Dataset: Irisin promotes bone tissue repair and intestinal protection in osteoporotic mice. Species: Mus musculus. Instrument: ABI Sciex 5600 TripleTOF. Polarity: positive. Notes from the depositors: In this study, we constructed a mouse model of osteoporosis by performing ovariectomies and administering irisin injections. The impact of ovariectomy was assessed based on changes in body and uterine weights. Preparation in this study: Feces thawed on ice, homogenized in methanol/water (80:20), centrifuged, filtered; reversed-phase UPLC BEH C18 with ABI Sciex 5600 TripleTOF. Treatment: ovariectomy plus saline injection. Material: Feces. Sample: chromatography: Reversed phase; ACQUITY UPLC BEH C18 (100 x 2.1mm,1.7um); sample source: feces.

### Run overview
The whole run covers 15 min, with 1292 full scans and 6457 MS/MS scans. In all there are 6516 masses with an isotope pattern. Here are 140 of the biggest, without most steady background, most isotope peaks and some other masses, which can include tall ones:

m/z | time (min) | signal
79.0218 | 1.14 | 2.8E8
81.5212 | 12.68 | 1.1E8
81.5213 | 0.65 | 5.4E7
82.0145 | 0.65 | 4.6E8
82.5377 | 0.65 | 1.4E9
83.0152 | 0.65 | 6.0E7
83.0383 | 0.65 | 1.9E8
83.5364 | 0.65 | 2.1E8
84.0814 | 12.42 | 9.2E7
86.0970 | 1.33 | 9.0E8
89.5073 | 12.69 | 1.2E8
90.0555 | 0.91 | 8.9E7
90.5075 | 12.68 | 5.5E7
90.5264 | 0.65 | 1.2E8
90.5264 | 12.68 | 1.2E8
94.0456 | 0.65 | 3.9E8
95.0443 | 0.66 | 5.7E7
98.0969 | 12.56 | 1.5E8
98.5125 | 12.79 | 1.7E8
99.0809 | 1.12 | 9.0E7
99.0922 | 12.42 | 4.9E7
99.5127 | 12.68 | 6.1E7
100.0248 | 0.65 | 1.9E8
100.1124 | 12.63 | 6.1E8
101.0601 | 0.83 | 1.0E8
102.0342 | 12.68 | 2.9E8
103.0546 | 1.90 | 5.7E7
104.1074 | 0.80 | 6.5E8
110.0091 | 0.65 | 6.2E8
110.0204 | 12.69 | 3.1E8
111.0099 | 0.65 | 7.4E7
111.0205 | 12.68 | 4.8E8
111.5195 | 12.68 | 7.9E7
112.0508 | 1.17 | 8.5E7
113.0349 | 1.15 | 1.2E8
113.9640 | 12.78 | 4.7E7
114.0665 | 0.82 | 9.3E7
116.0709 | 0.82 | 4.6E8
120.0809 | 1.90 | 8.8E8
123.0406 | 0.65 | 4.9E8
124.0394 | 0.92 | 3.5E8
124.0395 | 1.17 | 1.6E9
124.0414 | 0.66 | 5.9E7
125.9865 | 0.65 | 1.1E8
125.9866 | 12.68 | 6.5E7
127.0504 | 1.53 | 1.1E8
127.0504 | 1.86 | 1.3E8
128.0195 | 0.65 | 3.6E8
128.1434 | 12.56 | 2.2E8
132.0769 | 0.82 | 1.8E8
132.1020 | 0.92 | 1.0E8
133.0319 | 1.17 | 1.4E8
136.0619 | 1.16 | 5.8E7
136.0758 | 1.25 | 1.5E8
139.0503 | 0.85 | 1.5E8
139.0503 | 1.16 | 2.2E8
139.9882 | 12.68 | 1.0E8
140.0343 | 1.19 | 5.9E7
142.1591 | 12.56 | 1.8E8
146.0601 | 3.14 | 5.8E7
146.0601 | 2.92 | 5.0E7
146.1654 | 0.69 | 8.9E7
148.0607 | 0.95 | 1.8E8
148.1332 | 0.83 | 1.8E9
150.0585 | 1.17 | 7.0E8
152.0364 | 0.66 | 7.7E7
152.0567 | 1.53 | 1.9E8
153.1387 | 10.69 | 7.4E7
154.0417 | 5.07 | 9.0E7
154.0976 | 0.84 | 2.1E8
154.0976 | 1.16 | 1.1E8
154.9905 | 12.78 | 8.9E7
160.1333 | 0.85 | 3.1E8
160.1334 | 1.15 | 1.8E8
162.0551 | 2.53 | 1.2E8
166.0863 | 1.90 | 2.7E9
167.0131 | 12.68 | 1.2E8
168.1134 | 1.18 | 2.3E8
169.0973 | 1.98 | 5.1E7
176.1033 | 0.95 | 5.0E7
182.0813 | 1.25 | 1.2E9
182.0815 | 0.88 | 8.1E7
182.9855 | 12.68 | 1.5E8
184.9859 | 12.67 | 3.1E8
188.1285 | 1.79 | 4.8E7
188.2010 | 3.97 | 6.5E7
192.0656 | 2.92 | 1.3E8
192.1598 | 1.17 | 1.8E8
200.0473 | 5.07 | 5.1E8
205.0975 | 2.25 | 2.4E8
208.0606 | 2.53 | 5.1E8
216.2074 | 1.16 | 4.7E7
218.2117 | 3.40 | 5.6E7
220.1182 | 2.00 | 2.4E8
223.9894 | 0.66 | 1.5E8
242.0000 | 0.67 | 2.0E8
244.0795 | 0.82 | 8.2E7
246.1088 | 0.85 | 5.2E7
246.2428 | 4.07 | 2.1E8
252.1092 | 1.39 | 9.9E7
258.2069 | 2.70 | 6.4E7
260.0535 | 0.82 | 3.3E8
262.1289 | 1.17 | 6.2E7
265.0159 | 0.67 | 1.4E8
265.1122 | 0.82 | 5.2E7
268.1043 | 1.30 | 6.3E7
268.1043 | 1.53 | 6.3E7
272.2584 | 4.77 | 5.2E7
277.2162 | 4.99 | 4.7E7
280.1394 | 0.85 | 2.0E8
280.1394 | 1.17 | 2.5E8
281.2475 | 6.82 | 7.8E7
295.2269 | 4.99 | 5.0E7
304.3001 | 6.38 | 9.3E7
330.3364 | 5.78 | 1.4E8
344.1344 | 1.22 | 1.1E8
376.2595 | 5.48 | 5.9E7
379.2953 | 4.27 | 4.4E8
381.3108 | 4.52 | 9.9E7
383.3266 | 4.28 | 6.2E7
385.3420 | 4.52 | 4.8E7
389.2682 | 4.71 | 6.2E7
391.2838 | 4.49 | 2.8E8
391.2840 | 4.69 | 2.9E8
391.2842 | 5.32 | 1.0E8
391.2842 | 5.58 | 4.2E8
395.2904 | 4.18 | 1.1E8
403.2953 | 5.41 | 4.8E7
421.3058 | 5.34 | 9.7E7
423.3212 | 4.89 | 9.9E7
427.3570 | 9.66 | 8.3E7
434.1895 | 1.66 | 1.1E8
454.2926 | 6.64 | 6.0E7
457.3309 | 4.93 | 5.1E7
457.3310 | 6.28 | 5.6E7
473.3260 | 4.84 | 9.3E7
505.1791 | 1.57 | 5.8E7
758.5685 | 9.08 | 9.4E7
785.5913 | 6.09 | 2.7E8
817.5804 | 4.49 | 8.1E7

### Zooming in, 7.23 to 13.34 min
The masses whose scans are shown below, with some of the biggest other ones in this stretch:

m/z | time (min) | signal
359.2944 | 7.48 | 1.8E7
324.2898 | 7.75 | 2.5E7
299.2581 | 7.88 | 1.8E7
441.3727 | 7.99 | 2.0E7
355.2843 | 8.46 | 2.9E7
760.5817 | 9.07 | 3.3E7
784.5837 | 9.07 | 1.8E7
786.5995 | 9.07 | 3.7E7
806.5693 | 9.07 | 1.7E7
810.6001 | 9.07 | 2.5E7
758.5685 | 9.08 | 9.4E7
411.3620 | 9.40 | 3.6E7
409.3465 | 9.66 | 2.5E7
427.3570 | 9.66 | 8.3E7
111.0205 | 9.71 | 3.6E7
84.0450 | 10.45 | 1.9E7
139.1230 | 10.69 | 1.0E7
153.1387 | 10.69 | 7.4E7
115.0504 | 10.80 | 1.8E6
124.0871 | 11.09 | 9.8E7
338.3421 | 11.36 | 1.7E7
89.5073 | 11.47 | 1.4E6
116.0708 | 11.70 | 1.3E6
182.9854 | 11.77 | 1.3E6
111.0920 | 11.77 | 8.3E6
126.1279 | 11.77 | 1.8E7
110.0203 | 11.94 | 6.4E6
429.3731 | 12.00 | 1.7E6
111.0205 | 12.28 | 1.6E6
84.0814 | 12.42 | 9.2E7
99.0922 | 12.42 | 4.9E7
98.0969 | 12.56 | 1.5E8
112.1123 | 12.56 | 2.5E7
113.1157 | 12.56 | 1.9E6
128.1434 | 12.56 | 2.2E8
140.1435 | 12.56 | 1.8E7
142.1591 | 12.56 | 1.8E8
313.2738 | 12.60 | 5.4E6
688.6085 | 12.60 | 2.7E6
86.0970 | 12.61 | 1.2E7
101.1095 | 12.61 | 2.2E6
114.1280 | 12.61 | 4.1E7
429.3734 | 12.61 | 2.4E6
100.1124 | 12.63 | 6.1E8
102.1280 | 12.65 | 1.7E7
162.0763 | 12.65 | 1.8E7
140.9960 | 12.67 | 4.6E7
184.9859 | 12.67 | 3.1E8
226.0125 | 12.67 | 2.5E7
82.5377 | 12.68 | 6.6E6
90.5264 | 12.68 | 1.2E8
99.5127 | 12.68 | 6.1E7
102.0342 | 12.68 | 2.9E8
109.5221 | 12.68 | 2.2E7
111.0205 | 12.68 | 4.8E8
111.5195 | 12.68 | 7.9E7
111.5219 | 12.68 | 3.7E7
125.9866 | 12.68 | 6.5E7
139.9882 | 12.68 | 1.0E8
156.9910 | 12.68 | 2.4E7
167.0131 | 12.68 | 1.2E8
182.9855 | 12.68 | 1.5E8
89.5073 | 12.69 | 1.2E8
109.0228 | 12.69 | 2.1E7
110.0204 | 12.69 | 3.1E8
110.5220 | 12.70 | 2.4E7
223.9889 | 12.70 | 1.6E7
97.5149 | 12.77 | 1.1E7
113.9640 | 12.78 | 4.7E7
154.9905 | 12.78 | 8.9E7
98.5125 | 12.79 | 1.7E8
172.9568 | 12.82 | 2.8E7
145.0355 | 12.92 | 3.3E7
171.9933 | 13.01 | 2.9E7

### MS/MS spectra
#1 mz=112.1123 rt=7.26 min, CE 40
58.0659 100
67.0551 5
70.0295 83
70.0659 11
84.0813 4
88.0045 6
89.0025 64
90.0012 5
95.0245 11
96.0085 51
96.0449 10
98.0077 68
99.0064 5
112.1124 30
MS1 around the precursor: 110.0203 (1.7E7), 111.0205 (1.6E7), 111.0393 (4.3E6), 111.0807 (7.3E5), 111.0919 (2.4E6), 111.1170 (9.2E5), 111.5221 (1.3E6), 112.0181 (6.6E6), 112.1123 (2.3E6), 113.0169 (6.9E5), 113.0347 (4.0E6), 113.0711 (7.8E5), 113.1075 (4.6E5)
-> Ion formula probably C7H14N+. A better scan would help confirm this. Much of the strong signal is not assigned to this ion. The spectrum may be mixed.

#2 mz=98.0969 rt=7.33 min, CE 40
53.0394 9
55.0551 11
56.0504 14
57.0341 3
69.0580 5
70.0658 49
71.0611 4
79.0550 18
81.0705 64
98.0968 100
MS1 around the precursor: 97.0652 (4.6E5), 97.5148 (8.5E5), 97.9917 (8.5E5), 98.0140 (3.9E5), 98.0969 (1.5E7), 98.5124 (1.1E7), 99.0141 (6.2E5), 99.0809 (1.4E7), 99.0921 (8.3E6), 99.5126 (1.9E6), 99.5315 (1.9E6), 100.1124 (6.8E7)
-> Ion C6H12N+, likely [M+H]+ of C6H11N; structure open. Confidence 0.73.
Assigned peaks: 53.0394: C4H5+ (loss of C2H7N); 55.0551: C4H7+ (loss of C2H5N); 56.0504: C3H6N+ (loss of C3H6); 70.0658: C4H8N+ (loss of C2H4); 81.0705: C6H9+ (loss of NH3); 98.0968: C6H12N+ (precursor)

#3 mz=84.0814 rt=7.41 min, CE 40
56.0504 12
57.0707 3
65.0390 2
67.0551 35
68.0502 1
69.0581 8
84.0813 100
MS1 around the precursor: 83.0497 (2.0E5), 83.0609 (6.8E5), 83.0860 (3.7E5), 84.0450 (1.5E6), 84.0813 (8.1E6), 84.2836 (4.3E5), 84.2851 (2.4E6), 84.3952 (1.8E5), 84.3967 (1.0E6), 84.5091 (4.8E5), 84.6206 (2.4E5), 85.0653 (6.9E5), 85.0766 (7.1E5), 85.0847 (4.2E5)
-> Ion C5H10N+, likely [M+H]+ of C5H9N; structure open. Confidence 0.82.
Assigned peaks: 56.0504: C3H6N+ (loss of C2H4); 57.0707: C4H9+ (loss of HCN); 67.0551: C5H7+ (loss of NH3); 68.0502: C4H6N+ (loss of CH4); 84.0813: C5H10N+ (precursor)

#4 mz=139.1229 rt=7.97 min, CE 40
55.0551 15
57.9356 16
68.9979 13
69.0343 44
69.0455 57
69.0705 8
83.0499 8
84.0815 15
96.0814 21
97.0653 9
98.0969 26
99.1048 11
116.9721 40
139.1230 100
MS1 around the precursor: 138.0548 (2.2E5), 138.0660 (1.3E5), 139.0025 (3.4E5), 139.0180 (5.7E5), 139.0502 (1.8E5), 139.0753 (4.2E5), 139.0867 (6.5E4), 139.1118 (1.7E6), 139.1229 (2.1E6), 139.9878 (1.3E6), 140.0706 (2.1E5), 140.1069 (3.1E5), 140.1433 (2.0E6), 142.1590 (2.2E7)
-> Composition C8H15N2+; not identified further. Confidence 0.99.
Assigned peaks: 55.0551: C4H7+ (loss of C4H8N2); 69.0455: C3H5N2+ (loss of C5H10); 69.0705: C5H9+ (loss of C3H6N2); 84.0815: C5H10N+ (loss of C3H5N); 96.0814: C6H10N+ (loss of C2H5N); 98.0969: C6H12N+ (loss of C2H3N); 139.1230: C8H15N2+ (precursor)

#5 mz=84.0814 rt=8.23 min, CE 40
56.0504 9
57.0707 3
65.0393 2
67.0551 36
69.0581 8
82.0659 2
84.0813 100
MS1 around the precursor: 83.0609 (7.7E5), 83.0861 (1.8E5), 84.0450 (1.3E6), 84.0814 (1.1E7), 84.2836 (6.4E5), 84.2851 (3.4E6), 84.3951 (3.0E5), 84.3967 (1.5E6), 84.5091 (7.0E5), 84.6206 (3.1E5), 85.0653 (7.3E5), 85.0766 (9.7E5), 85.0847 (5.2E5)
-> Ion C5H10N+, likely [M+H]+ of C5H9N; structure open. Confidence 0.82.
Assigned peaks: 56.0504: C3H6N+ (loss of C2H4); 57.0707: C4H9+ (loss of HCN); 67.0551: C5H7+ (loss of NH3); 84.0813: C5H10N+ (precursor)

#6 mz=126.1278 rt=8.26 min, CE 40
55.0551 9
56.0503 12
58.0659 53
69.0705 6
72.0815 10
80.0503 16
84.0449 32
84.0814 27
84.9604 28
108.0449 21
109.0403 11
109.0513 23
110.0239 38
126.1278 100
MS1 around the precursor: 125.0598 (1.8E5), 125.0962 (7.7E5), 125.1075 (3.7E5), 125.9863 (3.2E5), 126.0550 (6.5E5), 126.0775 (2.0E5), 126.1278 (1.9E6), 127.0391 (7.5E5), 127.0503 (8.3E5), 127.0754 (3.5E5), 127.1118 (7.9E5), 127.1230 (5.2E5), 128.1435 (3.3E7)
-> Composition C8H16N+; not identified further.

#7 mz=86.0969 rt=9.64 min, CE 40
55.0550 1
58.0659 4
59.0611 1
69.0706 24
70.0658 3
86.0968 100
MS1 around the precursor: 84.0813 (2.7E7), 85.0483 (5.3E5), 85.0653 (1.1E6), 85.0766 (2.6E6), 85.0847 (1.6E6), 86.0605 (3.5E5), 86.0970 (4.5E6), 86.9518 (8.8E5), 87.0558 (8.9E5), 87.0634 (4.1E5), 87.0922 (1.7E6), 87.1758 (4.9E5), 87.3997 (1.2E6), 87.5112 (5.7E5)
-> Ion C5H12N+, likely [M+H]+ of C5H11N; structure open. Confidence 0.85.
Assigned peaks: 55.0550: C4H7+ (loss of CH5N); 58.0659: C3H8N+ (loss of C2H4); 69.0706: C5H9+ (loss of NH3); 70.0658: C4H8N+ (loss of CH4); 86.0968: C5H12N+ (precursor)
Possible structures for C5H11N [M+H]+ (probability): Piperidine, C1CCNCC1, p=0.38; 3-methylbutan-1-imine, CC(C)CC=N, p=0.10; 2-methylbutan-1-imine, CCC(C)C=N, p=0.04; none of these, p=0.48

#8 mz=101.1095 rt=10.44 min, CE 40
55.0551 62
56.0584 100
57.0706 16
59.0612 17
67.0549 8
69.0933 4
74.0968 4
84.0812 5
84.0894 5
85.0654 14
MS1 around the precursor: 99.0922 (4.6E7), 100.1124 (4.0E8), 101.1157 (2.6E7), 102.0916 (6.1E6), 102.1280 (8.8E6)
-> Fragments with one fitting formula: 84.0812 C5H10N+, 59.0612 C2H7N2+, 57.0706 C4H9+, 55.0551 C4H7+. Formula: undetermined. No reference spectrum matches. The spectrum may be mixed.

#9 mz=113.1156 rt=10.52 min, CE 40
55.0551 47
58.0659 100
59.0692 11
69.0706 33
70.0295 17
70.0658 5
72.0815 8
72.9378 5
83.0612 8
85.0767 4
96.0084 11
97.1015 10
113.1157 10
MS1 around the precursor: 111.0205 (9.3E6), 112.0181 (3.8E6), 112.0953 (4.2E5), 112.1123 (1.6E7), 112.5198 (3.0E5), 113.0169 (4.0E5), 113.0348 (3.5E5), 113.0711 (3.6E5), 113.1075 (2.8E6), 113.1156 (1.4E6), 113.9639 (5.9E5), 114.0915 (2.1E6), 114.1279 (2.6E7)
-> Ion formula probably C7H14N+. What was isolated is the M+1 isotope of that ion. Confidence 0.65. The spectrum may be mixed.

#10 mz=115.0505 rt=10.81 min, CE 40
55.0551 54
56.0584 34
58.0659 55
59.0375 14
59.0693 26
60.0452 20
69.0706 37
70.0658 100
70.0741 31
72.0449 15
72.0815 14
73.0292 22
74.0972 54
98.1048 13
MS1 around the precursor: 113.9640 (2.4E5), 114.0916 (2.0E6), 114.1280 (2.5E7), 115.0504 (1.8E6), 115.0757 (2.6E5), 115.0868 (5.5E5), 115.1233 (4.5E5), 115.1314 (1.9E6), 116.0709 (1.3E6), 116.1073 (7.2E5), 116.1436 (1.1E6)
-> Ion formula probably C4H7N2O2+. The call may need more than this one scan. The spectrum may be mixed.

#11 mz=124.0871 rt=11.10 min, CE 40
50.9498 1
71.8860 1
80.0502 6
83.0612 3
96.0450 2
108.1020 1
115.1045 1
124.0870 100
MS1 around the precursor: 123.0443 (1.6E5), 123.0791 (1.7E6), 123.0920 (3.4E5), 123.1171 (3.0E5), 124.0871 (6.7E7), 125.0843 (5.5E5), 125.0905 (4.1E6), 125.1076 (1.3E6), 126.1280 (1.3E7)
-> Ion formula probably C6H10N3+. Confidence 0.86.
Assigned peaks: 80.0502: C5H6N+ (loss of CH4N2); 83.0612: C4H7N2+ (loss of C2H3N); 124.0870: C6H10N3+ (precursor)

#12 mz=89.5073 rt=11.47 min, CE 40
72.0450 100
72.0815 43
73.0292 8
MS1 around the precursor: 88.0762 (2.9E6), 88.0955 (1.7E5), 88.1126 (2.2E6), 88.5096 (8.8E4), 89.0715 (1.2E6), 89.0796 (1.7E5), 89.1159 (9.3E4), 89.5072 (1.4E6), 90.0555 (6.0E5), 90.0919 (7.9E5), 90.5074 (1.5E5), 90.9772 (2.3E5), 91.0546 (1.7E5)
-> Formula: undetermined. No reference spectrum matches. The spectrum may be mixed.

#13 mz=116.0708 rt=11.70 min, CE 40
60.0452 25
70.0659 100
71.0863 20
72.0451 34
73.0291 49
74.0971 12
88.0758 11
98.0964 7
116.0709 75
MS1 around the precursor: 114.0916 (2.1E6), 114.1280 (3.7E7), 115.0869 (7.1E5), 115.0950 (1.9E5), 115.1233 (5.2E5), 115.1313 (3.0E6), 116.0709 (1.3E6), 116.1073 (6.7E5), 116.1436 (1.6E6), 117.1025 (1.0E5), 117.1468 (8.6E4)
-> Tentatively Proline, O=C(O)C1CCCN1 or a related isomer (C5H9NO2, [M+H]+). Confidence 0.51. The spectrum may be mixed.
Assigned peaks: 60.0452: C2H6NO+ (loss of C3H4O); 70.0659: C4H8N+ (loss of CH2O2); 72.0451: C3H6NO+ (loss of C2H4O); 73.0291: C3H5O2+ (loss of C2H5N); 88.0758: C4H10NO+ (loss of CO); 116.0709: C5H10NO2+ (precursor)
Possible structures for C5H9NO2 [M+H]+ (probability): Proline, O=C(O)C1CCCN1, p=0.35; none of these, p=0.65

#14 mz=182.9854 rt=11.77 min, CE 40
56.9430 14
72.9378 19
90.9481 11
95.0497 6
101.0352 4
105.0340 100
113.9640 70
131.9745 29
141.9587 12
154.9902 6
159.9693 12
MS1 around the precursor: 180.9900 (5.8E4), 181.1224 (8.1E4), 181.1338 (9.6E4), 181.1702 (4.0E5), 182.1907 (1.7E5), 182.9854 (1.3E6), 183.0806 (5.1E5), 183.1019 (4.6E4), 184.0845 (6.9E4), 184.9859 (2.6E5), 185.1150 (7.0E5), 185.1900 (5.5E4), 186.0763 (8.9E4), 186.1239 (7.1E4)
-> Reads as inorganic or metal-containing ion. Confidence 0.80.

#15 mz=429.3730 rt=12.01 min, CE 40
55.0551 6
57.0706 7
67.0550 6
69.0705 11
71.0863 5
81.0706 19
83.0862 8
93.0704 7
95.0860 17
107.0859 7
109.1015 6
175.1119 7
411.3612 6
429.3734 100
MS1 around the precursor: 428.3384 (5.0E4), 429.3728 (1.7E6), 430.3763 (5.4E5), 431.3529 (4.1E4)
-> Ion C29H49O2+, likely [M+H]+ of C29H48O2; structure open. Confidence 0.96. Likely class: Steroids and steroid derivatives.
Assigned peaks: 55.0551: C4H7+; 57.0706: C4H9+; 67.0550: C5H7+; 69.0705: C5H9+; 71.0863: C5H11+; 81.0706: C6H9+; 83.0862: C6H11+; 93.0704: C7H9+; 95.0860: C7H11+; 107.0859: C8H11+; 109.1015: C8H13+; 175.1119: C12H15O+; 429.3734: C29H49O2+ (precursor)
Possible structures for C29H48O2 [M+H]+ (probability): CCC(CCC(C)C1CCC2C3C(=O)C=C4CC(O)CCC4(C)C3CCC12C)C(C)C, p=0.46; Stigmastane-3,6-dione, CCC(CCC(C)C1CCC2C3CC(=O)C4CC(=O)CCC4(C)C3CCC12C)C(C)C, p=0.08; CCC(CCC(C)C1CCC2C3C(C=O)=C4CC(O)CCC4(C)C3CCC12C)C(C)C, p=0.04; CCC(CCC(C)C1CCC2C3C(=O)C(=O)C4CCCCC4(C)C3CCC12C)C(C)C, p=0.03; none of these, p=0.39

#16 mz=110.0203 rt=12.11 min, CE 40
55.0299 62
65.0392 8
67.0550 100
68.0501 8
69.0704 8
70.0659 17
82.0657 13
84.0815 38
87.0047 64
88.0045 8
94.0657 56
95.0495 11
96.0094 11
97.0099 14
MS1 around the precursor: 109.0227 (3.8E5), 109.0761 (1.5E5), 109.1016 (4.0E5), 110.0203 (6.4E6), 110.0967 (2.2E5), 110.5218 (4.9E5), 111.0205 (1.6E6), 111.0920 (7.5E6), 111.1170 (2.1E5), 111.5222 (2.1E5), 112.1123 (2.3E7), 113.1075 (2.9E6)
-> Fragments with one fitting formula: 65.0392 C5H5+. Formula: undetermined. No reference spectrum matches.

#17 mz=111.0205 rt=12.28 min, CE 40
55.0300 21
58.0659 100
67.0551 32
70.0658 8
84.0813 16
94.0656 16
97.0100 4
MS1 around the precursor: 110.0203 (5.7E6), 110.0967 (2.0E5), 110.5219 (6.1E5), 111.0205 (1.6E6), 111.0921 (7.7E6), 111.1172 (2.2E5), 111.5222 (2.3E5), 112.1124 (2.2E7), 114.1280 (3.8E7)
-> Formula: undetermined. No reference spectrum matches. The spectrum may be mixed.

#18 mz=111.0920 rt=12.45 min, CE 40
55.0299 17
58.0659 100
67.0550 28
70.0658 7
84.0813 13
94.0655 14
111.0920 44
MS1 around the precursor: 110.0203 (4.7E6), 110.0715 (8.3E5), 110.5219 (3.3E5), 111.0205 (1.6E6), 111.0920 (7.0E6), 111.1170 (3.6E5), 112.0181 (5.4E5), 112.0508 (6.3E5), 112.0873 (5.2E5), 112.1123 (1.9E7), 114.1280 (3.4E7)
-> Composition C6H11N2+; not identified further. Confidence 0.97.
Assigned peaks: 55.0299: C2H3N2+ (loss of C4H8); 58.0659: C3H8N+ (loss of C3H3N); 67.0550: C5H7+ (loss of CH4N2); 70.0658: C4H8N+ (loss of C2H3N); 84.0813: C5H10N+ (loss of HCN); 94.0655: C6H8N+ (loss of NH3); 111.0920: C6H11N2+ (precursor)

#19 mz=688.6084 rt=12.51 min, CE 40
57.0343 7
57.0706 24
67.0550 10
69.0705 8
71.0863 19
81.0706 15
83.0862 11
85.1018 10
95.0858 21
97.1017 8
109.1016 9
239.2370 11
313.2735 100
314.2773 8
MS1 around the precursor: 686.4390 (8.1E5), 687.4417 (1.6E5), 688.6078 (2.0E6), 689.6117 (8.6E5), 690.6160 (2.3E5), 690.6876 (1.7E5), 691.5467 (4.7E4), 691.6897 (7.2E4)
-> Ion C40H82NO7+, likely [M+NH4]+ of C40H78O7; structure open. Confidence 0.91.
Assigned peaks: 57.0343: C3H5O+; 57.0706: C4H9+; 67.0550: C5H7+; 69.0705: C5H9+; 71.0863: C5H11+; 81.0706: C6H9+; 83.0862: C6H11+; 85.1018: C6H13+; 95.0858: C7H11+; 97.1017: C7H13+; 109.1016: C8H13+; 239.2370: C16H31O+
Possible structures for C40H78O7 [M+NH4]+ (probability): CCCCCCCCCCCCCCCCCC(=O)OCC(O)COCC(O)COC(=O)CCCCCCCCCCCCCCC (in silico), p=0.06; CCCCCCCCCCCCCCCCCC(=O)OCC(COC(=O)CCCCCCCCCCCCCCC)OCC(O)CO, p=0.04; CCCCCCCCCCCCCCCCCC(=O)OCC(CO)OC(CO)COC(=O)CCCCCCCCCCCCCCC, p=0.04; none of these, p=0.86

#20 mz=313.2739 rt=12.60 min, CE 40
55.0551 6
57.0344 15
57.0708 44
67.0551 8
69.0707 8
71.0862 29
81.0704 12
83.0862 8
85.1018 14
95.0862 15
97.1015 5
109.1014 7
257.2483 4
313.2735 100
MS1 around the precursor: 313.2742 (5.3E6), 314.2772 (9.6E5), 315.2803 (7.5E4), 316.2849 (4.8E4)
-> Likely the lipid MG 16:0 (C19H38O4, [M+H-H2O]+). Confidence 0.71.
Assigned peaks: 55.0551: C4H7+; 57.0344: C3H5O+; 57.0708: C4H9+; 67.0551: C5H7+; 69.0707: C5H9+; 71.0862: C5H11+; 81.0704: C6H9+; 83.0862: C6H11+; 85.1018: C6H13+; 95.0862: C7H11+; 97.1015: C7H13+; 109.1014: C8H13+; 257.2483: C16H33O2+ (loss of C3H4O); 313.2735: C19H37O3+ (precursor)

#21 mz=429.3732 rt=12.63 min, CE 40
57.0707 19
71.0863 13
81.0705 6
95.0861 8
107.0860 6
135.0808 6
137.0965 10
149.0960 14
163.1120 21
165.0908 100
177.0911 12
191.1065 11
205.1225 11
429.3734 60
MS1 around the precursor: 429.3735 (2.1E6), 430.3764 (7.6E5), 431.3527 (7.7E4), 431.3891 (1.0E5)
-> Composition C29H49O2+; not identified further. Confidence 0.99.
Assigned peaks: 57.0707: C4H9+; 71.0863: C5H11+; 81.0705: C6H9+; 95.0861: C7H11+; 107.0860: C8H11+; 135.0808: C9H11O+; 137.0965: C9H13O+; 149.0960: C10H13O+; 163.1120: C11H15O+; 165.0908: C10H13O2+; 177.0911: C11H13O2+; 191.1065: C12H15O2+; 205.1225: C13H17O2+; 429.3734: C29H49O2+ (precursor)
Possible structures (probability): Cc1c(C)c2c(c(C)c1O)C=CC(C)(CCCC(C)CCCC(C)CCCC(C)C)O2 as [M+H]+, p=0.12; Tocopherylquinone, CC1=C(C)C(=O)C(CCC(C)(O)CCCC(C)CCCC(C)CCCC(C)C)=C(C)C1=O as [M+H-H2O]+, p=0.09; Cc1c(C)c2c(c(C)c1O)CCC(C)(CCCC(C)CCCC(C)CCCC(C)(C)O)O2 as [M+H-H2O]+, p=0.04; 13-hydroxy-alpha-tocopherol, Cc1c(C)c2c(c(C)c1O)CCC(C)(CCCC(C)CCCC(C)CCCC(C)CO)O2 as [M+H-H2O]+, p=0.03; none of these, p=0.72

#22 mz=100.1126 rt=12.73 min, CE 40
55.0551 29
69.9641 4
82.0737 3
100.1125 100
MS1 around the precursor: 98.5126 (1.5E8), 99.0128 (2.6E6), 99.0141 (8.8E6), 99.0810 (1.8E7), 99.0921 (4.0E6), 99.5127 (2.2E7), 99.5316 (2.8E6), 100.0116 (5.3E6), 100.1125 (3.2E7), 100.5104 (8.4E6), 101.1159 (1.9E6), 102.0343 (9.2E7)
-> Composition C6H14N+; not identified further. Confidence 1.00.
Assigned peaks: 55.0551: C4H7+ (loss of C2H7N); 100.1125: C6H14N+ (precursor)

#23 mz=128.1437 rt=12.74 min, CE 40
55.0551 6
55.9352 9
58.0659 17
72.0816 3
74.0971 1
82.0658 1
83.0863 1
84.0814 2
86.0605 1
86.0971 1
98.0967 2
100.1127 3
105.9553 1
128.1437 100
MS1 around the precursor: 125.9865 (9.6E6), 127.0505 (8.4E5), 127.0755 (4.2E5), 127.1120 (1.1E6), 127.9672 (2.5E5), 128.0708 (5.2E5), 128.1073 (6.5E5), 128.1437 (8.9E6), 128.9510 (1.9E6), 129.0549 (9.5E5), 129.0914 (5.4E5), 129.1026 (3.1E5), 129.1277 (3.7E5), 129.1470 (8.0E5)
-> Composition C8H18N+; not identified further. Confidence 1.00.
Assigned peaks: 55.0551: C4H7+ (loss of C4H11N); 58.0659: C3H8N+ (loss of C5H10); 72.0816: C4H10N+ (loss of C4H8); 74.0971: C4H12N+ (loss of C4H6); 83.0863: C6H11+ (loss of C2H7N); 84.0814: C5H10N+ (loss of C3H8); 86.0971: C5H12N+ (loss of C3H6); 98.0967: C6H12N+ (loss of C2H6); 100.1127: C6H14N+ (loss of C2H4); 128.1437: C8H18N+ (precursor)

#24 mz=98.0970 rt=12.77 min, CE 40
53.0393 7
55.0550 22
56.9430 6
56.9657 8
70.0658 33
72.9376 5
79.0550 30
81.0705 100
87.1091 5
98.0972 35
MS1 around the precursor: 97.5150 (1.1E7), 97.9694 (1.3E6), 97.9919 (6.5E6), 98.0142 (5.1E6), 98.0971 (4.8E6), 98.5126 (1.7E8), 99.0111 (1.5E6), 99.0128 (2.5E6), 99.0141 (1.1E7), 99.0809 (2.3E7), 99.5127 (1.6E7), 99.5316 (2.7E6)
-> Appears at about the same time as scan 23, whose fragments include this mass, so it may be a piece broken off in the ion source. Without that clue: Composition C6H12N+; not identified further. Confidence 0.99.
Assigned peaks: 53.0393: C4H5+ (loss of C2H7N); 55.0550: C4H7+ (loss of C2H5N); 70.0658: C4H8N+ (loss of C2H4); 81.0705: C6H9+ (loss of NH3); 98.0972: C6H12N+ (precursor)

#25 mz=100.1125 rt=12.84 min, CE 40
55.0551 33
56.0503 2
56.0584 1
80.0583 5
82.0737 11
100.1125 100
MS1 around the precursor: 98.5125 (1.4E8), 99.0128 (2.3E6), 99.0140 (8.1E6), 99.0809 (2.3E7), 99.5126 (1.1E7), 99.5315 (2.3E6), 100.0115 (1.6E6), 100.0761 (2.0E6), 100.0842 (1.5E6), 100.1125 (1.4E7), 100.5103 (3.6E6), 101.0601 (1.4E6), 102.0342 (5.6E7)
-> Composition C6H14N+; not identified further. Confidence 1.00.
Assigned peaks: 55.0551: C4H7+ (loss of C2H7N); 56.0503: C3H6N+ (loss of C3H8); 100.1125: C6H14N+ (precursor)

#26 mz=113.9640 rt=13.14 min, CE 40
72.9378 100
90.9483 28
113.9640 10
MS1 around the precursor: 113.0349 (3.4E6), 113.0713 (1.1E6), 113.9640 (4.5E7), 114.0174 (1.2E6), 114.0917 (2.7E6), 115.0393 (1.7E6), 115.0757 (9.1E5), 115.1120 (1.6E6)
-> Reads as inorganic or metal-containing ion. Confidence 0.80.

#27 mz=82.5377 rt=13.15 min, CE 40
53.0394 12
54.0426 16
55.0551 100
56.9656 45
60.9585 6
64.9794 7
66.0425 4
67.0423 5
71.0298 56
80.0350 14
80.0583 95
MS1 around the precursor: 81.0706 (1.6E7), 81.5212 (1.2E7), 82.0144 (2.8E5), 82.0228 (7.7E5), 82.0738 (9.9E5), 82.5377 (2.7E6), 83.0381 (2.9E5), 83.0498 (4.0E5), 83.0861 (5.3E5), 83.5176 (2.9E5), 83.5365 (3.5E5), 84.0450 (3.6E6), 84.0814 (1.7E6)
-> Formula: undetermined. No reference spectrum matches. The spectrum may be mixed.

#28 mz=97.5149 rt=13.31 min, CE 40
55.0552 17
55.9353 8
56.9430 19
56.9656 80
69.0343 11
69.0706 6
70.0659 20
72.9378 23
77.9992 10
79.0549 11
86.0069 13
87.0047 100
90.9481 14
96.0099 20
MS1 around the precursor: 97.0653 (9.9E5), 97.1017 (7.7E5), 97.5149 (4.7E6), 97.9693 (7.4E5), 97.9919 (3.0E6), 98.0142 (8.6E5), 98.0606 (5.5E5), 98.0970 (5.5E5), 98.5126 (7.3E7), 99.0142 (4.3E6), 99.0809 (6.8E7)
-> Formula: undetermined. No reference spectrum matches. The spectrum may be mixed.

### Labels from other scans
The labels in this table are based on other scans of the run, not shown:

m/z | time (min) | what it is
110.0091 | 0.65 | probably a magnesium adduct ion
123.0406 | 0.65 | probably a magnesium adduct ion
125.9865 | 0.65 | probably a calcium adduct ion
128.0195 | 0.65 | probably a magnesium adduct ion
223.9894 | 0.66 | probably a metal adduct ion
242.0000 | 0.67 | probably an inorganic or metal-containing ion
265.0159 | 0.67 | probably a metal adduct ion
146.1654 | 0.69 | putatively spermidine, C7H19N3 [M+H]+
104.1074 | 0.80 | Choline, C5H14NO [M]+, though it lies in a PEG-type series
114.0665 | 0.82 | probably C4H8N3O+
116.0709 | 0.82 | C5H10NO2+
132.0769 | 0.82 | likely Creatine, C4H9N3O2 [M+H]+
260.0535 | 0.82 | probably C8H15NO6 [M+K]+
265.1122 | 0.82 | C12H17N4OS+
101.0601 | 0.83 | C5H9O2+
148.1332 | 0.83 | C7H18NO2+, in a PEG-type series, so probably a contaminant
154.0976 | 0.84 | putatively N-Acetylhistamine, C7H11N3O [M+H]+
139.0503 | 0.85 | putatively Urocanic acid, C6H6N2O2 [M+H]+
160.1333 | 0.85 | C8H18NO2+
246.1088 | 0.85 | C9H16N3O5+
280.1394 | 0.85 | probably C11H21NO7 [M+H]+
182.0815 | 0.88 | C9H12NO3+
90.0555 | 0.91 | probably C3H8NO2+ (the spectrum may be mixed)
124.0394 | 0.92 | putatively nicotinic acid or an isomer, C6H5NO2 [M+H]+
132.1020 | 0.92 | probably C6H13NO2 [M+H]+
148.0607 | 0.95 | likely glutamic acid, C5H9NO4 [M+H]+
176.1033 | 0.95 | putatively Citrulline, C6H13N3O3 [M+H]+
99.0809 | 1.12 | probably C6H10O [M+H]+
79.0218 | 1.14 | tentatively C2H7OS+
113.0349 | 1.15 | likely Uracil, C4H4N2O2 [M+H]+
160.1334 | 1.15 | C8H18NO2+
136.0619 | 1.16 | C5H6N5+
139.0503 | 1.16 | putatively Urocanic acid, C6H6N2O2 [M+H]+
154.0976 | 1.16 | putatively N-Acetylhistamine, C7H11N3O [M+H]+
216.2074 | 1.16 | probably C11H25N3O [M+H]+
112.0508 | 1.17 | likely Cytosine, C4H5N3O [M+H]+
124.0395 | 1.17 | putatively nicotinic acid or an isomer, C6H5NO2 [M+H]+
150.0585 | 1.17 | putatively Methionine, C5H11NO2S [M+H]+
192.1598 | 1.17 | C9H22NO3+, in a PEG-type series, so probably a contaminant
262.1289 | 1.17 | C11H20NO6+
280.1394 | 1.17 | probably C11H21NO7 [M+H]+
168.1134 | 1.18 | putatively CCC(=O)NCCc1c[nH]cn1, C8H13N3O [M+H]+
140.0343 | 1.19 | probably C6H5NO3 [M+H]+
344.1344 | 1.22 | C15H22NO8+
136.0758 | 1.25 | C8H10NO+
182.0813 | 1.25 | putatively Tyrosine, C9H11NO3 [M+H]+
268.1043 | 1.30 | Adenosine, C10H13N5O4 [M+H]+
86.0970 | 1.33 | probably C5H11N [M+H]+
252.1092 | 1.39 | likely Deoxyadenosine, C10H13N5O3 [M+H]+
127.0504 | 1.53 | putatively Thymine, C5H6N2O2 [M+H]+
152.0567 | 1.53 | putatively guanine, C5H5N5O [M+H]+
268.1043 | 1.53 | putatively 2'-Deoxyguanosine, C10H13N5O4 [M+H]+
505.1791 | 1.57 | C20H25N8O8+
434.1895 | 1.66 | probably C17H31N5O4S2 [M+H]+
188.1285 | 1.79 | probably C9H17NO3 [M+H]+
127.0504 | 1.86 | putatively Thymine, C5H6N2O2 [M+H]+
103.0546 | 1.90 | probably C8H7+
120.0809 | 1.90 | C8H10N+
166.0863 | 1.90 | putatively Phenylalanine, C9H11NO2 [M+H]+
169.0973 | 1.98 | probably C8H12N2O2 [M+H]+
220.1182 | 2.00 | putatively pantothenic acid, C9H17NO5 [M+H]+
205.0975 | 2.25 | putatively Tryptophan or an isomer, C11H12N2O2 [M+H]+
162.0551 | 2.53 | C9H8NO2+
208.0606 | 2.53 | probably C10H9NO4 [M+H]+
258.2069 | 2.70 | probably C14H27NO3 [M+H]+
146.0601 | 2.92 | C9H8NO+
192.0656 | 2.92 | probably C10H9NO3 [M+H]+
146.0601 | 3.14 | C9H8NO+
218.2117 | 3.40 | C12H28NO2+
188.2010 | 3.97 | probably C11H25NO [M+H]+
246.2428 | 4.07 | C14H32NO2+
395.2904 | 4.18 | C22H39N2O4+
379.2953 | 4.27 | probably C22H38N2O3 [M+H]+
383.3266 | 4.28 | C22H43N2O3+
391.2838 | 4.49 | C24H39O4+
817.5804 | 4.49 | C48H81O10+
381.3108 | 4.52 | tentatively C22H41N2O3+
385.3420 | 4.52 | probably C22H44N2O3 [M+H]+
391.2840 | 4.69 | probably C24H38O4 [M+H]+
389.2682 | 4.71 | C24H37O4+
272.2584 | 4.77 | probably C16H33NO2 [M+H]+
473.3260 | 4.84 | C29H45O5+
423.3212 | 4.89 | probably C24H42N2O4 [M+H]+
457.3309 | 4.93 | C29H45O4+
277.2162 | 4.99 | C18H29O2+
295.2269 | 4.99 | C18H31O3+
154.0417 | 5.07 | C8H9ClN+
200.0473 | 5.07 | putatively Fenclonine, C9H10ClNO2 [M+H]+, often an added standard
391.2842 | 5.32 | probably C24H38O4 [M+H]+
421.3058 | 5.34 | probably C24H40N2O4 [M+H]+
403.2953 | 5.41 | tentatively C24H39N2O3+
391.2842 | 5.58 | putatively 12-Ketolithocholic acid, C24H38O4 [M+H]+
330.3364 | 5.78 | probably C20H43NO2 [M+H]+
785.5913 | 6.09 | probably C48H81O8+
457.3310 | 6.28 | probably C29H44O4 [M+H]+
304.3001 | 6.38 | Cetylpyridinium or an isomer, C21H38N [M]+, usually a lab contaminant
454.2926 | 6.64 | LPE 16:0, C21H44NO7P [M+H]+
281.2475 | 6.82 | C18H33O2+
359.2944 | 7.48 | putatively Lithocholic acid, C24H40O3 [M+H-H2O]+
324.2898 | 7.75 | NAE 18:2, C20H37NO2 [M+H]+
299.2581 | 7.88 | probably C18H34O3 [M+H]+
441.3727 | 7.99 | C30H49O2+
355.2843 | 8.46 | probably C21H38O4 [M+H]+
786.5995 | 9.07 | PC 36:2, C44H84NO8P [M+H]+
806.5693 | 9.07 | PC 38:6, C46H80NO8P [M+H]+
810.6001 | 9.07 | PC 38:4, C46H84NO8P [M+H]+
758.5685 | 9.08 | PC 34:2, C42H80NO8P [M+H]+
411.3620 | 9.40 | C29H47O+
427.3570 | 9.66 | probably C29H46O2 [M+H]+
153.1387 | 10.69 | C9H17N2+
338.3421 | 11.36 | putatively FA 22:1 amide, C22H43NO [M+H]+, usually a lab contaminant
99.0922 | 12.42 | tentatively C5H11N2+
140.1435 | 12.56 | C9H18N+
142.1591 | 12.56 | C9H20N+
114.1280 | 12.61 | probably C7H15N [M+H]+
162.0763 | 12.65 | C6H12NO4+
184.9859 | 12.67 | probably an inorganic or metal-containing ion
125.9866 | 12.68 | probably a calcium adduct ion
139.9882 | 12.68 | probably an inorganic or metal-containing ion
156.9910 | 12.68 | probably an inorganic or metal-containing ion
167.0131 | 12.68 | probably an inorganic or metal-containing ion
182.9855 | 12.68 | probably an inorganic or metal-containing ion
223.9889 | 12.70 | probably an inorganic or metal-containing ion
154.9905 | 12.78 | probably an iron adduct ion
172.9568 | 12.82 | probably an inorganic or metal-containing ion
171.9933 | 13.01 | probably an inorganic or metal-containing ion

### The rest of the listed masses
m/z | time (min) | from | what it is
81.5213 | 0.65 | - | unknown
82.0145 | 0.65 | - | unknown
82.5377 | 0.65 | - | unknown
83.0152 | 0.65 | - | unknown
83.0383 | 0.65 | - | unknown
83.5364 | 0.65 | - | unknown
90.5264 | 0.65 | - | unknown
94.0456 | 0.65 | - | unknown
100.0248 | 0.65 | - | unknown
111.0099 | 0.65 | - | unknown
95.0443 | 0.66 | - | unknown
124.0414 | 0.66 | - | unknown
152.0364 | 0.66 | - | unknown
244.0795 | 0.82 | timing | probably [M+Na]+ of the molecule that gives 260.0535 (C8H15NO6)
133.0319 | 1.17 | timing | probably [M+H-NH3]+ of the molecule that gives 150.0585 (putatively Methionine)
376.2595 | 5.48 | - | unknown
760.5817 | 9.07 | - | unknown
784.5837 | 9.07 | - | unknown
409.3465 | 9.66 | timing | probably [M+H-H2O]+ of the molecule that gives 427.3570 (C29H46O2)
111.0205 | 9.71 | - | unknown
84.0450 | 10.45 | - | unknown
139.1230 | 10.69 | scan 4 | C8H15N2+
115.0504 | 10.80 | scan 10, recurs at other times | tentatively C4H7N2O2+ (the spectrum may be mixed) (perhaps background, or a peak's tail)
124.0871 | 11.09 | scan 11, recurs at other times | tentatively C6H10N3+ (perhaps background, or a peak's tail)
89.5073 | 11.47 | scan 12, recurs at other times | unknown (perhaps background, or a peak's tail)
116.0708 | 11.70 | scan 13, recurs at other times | tentatively Proline or an isomer, C5H9NO2 [M+H]+ (the spectrum may be mixed) (perhaps background, or a peak's tail)
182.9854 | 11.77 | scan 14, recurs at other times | probably an inorganic or metal-containing ion (perhaps background, or a peak's tail)
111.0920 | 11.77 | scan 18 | C6H11N2+
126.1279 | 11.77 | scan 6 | probably C8H16N+
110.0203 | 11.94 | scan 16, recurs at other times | unknown (perhaps background, or a peak's tail)
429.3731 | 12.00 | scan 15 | probably C29H48O2 [M+H]+
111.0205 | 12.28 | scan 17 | unknown
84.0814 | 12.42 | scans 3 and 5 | probably C5H9N [M+H]+
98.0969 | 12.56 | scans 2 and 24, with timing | C6H12N+, probably an in-source fragment of the molecule that gives 128.1434 (C8H18N+)
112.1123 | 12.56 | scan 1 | tentatively C7H14N+ (the spectrum may be mixed)
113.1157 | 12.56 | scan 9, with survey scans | probably an isotope peak of 112.1123
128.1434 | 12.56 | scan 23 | C8H18N+
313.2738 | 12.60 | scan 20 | likely MG 16:0, C19H38O4 [M+H-H2O]+
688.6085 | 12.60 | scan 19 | probably C40H78O7 [M+NH4]+
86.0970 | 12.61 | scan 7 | probably C5H11N [M+H]+
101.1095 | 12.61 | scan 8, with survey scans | probably an isotope peak of 100.1124
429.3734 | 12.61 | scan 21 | C29H49O2+
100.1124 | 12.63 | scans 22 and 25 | C6H14N+
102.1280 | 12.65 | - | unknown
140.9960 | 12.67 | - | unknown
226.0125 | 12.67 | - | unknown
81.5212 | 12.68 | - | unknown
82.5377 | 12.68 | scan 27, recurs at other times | unknown (perhaps background, or a peak's tail)
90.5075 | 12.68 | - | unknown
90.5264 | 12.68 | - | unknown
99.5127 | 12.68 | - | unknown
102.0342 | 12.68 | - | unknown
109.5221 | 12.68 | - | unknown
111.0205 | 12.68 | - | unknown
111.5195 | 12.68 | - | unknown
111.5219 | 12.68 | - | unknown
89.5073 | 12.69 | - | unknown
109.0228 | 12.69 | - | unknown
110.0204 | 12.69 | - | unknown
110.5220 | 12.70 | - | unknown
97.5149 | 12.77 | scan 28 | unknown
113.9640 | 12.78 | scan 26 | probably an inorganic or metal-containing ion
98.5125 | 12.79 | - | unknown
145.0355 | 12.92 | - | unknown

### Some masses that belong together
- At 0.82 min, 2 masses probably come from one molecule, C8H15NO6: 260.0535 [M+K]+ and 244.0795 [M+Na]+.
- At 1.17 min, 2 masses probably come from one molecule, putatively Methionine (C5H11NO2S): 150.0585 [M+H]+ and 133.0319 [M+H-NH3]+.
- At 9.66 min, 2 masses probably come from one molecule, C29H46O2: 427.3570 [M+H]+ and 409.3465 [M+H-H2O]+.